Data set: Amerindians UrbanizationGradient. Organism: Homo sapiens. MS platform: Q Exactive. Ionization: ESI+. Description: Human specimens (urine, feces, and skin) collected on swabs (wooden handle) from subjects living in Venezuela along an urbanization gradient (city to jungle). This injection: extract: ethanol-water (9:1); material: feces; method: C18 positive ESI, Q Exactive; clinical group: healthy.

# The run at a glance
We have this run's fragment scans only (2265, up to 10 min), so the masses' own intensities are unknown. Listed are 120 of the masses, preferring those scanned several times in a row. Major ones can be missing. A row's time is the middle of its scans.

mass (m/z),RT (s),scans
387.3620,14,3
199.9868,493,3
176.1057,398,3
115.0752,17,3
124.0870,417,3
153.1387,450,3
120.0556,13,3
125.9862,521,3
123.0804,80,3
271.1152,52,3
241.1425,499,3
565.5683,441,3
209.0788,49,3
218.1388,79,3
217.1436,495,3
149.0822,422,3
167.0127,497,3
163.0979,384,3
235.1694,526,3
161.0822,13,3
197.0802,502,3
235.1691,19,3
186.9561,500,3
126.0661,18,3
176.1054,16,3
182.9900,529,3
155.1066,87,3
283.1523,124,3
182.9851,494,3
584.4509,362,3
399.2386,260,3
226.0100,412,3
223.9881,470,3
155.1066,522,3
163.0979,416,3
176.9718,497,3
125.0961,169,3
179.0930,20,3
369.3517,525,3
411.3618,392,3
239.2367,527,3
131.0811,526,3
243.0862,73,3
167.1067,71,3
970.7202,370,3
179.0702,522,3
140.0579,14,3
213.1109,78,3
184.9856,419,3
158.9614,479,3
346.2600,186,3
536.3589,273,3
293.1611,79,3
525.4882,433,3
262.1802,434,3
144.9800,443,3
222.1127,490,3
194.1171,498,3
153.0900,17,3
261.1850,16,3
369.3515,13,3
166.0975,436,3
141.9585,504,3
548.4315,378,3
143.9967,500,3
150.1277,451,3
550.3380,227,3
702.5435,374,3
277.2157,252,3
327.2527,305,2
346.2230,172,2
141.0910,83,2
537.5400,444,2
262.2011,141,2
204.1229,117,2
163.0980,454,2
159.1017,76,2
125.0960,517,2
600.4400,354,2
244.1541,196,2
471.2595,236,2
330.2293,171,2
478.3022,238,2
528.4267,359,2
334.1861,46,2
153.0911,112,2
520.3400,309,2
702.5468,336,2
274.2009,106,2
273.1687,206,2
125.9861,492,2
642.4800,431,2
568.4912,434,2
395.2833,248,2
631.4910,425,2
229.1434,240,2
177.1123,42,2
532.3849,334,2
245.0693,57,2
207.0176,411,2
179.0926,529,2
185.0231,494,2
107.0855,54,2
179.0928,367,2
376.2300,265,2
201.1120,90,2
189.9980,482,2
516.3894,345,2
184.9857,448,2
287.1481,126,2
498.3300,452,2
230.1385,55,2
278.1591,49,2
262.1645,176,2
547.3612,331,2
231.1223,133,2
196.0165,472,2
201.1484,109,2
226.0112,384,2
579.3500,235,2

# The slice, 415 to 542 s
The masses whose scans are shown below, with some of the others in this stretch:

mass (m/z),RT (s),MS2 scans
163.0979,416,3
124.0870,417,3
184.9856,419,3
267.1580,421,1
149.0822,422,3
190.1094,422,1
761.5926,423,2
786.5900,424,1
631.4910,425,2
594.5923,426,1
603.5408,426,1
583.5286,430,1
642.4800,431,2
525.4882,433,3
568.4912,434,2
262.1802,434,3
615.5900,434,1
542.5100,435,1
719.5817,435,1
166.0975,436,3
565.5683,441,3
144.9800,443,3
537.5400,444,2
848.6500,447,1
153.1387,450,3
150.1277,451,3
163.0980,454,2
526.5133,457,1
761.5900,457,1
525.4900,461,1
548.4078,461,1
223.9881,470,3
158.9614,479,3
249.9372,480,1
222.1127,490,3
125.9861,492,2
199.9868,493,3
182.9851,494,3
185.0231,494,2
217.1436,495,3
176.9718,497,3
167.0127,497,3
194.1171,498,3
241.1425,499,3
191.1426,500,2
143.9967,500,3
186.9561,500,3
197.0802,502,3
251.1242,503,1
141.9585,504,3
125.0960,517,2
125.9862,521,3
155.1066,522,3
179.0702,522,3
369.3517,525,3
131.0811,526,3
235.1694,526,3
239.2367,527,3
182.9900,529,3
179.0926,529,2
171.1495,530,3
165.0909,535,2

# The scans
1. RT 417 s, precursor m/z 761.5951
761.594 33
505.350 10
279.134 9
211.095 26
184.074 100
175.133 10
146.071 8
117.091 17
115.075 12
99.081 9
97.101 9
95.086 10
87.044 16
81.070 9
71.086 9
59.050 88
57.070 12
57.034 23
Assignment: Small ions: 146.071 C8H8N3+, 117.091 C6H13O2+, 99.081 C6H11O+, 97.101 C7H13+, 95.086 C7H11+, 87.044 C4H7O2+, 81.070 C6H9+, 71.086 C5H11+, 59.050 C3H7O+, 57.070 C4H9+, 57.034 C3H5O+. No formula scored well. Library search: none.

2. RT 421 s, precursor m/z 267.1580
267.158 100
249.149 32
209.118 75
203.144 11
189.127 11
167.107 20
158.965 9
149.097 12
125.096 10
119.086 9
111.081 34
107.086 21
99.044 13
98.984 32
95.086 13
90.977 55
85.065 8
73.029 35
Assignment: Mass differences fit H2O to 249.149. Small ions: 149.097 C10H13O+, 119.086 C9H11+, 111.081 C7H11O+, 107.086 C8H11+, 95.086 C7H11+, 85.065 C5H9O+, 73.029 C3H5O2+. No formula scored well. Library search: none.

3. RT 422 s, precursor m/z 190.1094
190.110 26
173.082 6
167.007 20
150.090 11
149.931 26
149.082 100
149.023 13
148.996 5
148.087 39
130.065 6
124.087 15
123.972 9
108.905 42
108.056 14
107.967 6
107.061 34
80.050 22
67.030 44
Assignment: Ion formula C9H12N5+; adduct and structure open. A better scan would help confirm this.
Peaks: 67.030 C3H3N2+ | 80.050 C5H6N+ | 107.061 C6H7N2+ (loss of C3H5N3) | 108.056 C5H6N3+ (loss of C4H6N2) | 124.087 C6H10N3+ (loss of C3H2N2) | 148.087 C8H10N3+ (loss of CH2N2) | 149.082 C7H9N4+ (loss of C2H3N) | 150.090 C7H10N4+• | 173.082 C9H9N4+ (loss of NH3) | 190.110 C9H12N5+ (precursor)

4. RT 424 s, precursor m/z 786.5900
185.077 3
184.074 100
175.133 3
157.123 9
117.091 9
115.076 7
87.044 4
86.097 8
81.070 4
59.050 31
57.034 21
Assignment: Small ions: 157.123 C9H17O2+, 117.091 C6H13O2+, 115.076 C6H11O2+, 86.097 C5H12N+, 59.050 C3H7O+, 57.034 C3H5O+. No formula scored well. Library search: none.

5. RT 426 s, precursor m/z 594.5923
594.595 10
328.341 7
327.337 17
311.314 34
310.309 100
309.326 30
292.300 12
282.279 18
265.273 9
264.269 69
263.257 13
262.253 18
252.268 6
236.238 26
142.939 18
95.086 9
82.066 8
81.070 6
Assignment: Small ions: 95.086 C7H11+, 82.066 C5H8N+, 81.070 C6H9+. No formula scored well. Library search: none.

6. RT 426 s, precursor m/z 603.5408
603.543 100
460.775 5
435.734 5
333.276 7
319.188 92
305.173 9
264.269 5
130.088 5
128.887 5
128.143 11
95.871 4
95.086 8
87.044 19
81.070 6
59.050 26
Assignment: Small ions: 128.143 C8H18N+, 95.086 C7H11+, 87.044 C4H7O2+, 81.070 C6H9+, 59.050 C3H7O+. No formula scored well. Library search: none.

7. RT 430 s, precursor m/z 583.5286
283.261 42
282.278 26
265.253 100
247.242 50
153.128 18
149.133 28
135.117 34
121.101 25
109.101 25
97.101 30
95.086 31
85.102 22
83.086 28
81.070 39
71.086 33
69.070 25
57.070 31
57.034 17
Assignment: Ion C36H71O5+, likely [M+H]+ of C36H70O5; structure open.
Possible structures for C36H70O5 [M+H]+ (probability): 12-(12-hydroxyoctadecanoyloxy)octadecanoic acid, CCCCCCC(O)CCCCCCCCCCC(=O)OC(CCCCCC)CCCCCCCCCCC(=O)O (21%) | 12-(7-hydroxyoctadecanoyloxy)octadecanoic acid, CCCCCCCCCCCC(O)CCCCCC(=O)OC(CCCCCC)CCCCCCCCCCC(=O)O (5%) | 8-hydroxyoctadecanoyl 8-hydroxyoctadecanoate, CCCCCCCCCCC(O)CCCCCCC(=O)OC(=O)CCCCCCC(O)CCCCCCCCCC (4%) | 12-hydroxyoctadecanoyl 12-hydroxyoctadecanoate, CCCCCCC(O)CCCCCCCCCCC(=O)OC(=O)CCCCCCCCCCC(O)CCCCCC (3%) | 4-hydroxyoctadecanoyl 4-hydroxyoctadecanoate, CCCCCCCCCCCCCCC(O)CCC(=O)OC(=O)CCC(O)CCCCCCCCCCCCCC (3%) | none of these (64%)
Peaks: 57.034 C3H5O+ | 57.070 C4H9+ | 69.070 C5H9+ | 71.086 C5H11+ | 81.070 C6H9+ | 83.086 C6H11+ | 85.102 C6H13+ | 95.086 C7H11+ | 97.101 C7H13+ | 109.101 C8H13+ | 135.117 C10H15+ | 149.133 C11H17+ | 153.128 C10H17O+ | 247.242 C18H31+ | 265.253 C18H33O+

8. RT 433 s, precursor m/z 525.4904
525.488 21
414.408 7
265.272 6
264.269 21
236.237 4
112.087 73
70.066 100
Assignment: Small ions: 112.087 C5H10N3+, 70.066 C4H8N+. No formula scored well. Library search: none.

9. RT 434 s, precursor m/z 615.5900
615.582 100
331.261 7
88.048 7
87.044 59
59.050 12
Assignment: Small ions: 87.044 C4H7O2+, 59.050 C3H7O+. Ranked ion formulas (unconfirmed): C38H79O5+ 0.21. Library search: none.

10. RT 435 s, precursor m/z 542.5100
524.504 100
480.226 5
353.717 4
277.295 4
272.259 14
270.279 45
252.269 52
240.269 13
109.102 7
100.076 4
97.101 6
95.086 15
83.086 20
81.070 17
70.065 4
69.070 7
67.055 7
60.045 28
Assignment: Small ions: 109.102 C8H13+, 97.101 C7H13+, 95.086 C7H11+, 83.086 C6H11+, 81.070 C6H9+, 69.070 C5H9+, 67.055 C5H7+, 60.045 C2H6NO+. No formula scored well. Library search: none.

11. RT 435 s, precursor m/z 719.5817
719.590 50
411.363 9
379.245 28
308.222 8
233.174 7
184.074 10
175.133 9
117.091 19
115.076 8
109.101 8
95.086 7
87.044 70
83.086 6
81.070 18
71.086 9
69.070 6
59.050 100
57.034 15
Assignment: Best ion formula, uncertain: C42H80NaO7+. A better scan would help confirm this.
Peaks: 57.034 C3H5O+ | 59.050 C3H7O+ | 69.070 C5H9+ | 71.086 C5H11+ | 81.070 C6H9+ | 83.086 C6H11+ | 87.044 C4H7O2+ | 95.086 C7H11+ | 109.101 C8H13+ | 115.076 C6H11O2+ | 117.091 C6H13O2+ | 175.133 C9H19O3+ | 233.174 C12H25O4+ | 379.245 C20H36NaO5+

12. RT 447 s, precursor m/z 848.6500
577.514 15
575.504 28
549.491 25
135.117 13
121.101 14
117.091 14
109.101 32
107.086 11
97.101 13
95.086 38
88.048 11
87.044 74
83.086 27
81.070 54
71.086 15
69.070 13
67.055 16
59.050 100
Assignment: Small ions: 135.117 C10H15+, 117.091 C6H13O2+, 109.101 C8H13+, 107.086 C8H11+, 97.101 C7H13+, 95.086 C7H11+, 87.044 C4H7O2+, 83.086 C6H11+, 81.070 C6H9+, 71.086 C5H11+, 69.070 C5H9+, 67.055 C5H7+, 59.050 C3H7O+. No formula scored well. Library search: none.

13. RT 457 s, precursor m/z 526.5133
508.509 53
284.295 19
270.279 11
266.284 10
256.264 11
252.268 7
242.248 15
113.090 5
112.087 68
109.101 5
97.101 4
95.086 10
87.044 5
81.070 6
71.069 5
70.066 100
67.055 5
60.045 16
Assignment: Small ions: 112.087 C5H10N3+, 109.101 C8H13+, 95.086 C7H11+, 87.044 C4H7O2+, 81.070 C6H9+, 70.066 C4H8N+, 67.055 C5H7+, 60.045 C2H6NO+. No formula scored well. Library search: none.

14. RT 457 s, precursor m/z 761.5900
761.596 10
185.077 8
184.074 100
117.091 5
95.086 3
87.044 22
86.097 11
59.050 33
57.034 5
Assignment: Small ions: 87.044 C4H7O2+, 86.097 C5H12N+, 59.050 C3H7O+. No formula scored well. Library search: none.

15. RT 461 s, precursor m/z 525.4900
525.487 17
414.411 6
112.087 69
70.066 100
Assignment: Small ions: 112.087 C5H10N3+, 70.066 C4H8N+. No formula scored well. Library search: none.

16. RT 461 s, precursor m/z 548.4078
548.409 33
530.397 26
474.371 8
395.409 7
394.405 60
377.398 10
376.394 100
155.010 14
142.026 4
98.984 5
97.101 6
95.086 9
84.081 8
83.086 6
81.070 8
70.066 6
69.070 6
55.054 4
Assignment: Likely the lipid LPE O-24:2 (C29H58NO6P, [M+H]+). A better scan would help confirm this.
Peaks: 55.054 C4H7+ | 69.070 C5H9+ | 70.066 C4H8N+ | 81.070 C6H9+ | 83.086 C6H11+ | 84.081 C5H10N+ | 95.086 C7H11+ | 97.101 C7H13+ | 98.984 H4O4P+ | 142.026 C2H9NO4P+ | 155.010 C3H8O5P+ | 376.394 C26H50N+ | 394.405 C26H52NO+ | 474.371 C26H53NO4P+ (loss of C3H6O2) | 530.397 C29H57NO5P+ (loss of H2O) | 548.409 C29H59NO6P+ (precursor)

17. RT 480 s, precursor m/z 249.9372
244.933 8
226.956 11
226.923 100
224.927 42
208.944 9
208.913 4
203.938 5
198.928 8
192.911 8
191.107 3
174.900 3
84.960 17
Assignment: Reads as inorganic or metal-containing ion.

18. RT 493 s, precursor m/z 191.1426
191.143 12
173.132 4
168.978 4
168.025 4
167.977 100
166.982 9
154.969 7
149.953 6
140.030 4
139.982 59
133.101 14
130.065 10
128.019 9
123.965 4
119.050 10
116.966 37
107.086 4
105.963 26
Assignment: Best ion formula, uncertain: C13H19O+. A better scan would help confirm this. Much of the strong signal is not assigned to this ion.

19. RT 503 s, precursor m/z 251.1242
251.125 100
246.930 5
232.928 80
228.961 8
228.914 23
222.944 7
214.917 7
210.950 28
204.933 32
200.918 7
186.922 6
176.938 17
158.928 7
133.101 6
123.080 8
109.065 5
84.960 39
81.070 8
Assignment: Reads as inorganic or metal-containing ion.

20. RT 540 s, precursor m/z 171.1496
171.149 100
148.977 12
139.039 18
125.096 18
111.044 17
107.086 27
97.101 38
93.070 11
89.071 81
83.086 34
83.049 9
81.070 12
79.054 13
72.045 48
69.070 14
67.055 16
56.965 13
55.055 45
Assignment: Ion C9H19N2O+, likely [M+H]+ of C9H18N2O; structure open.
Possible structures for C9H18N2O [M+H]+ (probability): 3-Cyclohexyl-1,1-dimethylurea, CN(C)C(=O)NC1CCCCC1 (10%) | none of these (90%)
Peaks: 55.055 C4H7+ | 67.055 C5H7+ | 69.070 C5H9+ | 72.045 C3H6NO+ (loss of C6H13N) | 79.054 C6H7+ | 81.070 C6H9+ (loss of C3H10N2O) | 83.049 C5H7O+ (loss of C4H12N2) | 83.086 C6H11+ (loss of C3H8N2O) | 89.071 C3H9N2O+ (loss of C6H10) | 93.070 C7H9+ | 97.101 C7H13+ (loss of C2H6N2O) | 107.086 C8H11+ | 171.149 C9H19N2O+ (precursor)

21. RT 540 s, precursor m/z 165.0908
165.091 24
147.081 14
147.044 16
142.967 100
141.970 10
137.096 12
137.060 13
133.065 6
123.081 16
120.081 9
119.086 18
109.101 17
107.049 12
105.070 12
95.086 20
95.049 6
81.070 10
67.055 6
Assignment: Ion formula C10H13O2+; adduct and structure open.
Peaks: 67.055 C5H7+ (loss of C5H6O2) | 81.070 C6H9+ (loss of C4H4O2) | 95.049 C6H7O+ (loss of C4H6O) | 95.086 C7H11+ (loss of C3H2O2) | 105.070 C8H9+ (loss of C2H4O2) | 107.049 C7H7O+ (loss of C3H6O) | 109.101 C8H13+ (loss of C2O2) | 119.086 C9H11+ (loss of CH2O2) | 133.065 C9H9O+ (loss of CH4O) | 137.060 C8H9O2+ (loss of C2H4) | 137.096 C9H13O+ (loss of CO) | 147.081 C10H11O+ (loss of H2O) | 165.091 C10H13O2+ (precursor)

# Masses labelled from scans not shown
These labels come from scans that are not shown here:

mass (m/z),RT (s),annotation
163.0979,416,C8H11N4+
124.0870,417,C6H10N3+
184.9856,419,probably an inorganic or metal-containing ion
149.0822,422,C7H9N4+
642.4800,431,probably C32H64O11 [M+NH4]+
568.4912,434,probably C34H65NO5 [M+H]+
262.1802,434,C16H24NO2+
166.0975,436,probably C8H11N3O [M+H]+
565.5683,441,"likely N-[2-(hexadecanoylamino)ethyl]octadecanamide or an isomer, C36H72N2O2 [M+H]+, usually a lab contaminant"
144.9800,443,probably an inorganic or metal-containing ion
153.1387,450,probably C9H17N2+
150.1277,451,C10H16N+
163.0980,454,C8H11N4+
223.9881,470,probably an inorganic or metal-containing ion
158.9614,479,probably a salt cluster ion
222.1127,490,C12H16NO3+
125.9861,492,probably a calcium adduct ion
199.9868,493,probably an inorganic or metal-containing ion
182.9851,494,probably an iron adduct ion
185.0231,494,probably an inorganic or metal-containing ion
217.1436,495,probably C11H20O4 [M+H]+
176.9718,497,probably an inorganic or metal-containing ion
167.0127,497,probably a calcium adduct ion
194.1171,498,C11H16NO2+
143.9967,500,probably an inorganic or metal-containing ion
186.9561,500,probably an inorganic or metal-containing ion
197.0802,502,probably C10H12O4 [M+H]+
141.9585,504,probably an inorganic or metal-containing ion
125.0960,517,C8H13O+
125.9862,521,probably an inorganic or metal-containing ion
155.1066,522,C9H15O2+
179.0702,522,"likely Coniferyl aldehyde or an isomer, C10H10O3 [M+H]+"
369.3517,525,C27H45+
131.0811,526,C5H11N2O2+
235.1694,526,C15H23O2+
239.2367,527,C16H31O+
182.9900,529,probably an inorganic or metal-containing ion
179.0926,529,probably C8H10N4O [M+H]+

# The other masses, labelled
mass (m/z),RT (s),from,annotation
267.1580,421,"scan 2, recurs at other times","unassigned (perhaps background, or a peak's tail)"
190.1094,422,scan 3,probably C9H12N5+
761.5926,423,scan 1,unassigned
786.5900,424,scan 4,unassigned
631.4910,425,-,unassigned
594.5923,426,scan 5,unassigned
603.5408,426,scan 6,unassigned
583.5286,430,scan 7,probably C36H70O5 [M+H]+
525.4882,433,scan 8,unassigned
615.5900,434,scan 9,unassigned
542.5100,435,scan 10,unassigned
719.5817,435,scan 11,tentatively C42H80NaO7+
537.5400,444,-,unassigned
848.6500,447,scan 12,unassigned
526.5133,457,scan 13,unassigned
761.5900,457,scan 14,unassigned
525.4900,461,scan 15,unassigned
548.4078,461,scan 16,"likely LPE O-24:2, C29H58NO6P [M+H]+"
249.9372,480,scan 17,probably an inorganic or metal-containing ion
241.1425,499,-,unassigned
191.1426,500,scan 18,tentatively C13H19O+ (the spectrum may be mixed)
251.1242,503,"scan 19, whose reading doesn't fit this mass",unassigned
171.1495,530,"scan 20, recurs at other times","probably C9H18N2O [M+H]+ (perhaps background, or a peak's tail)"
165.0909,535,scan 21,C10H13O2+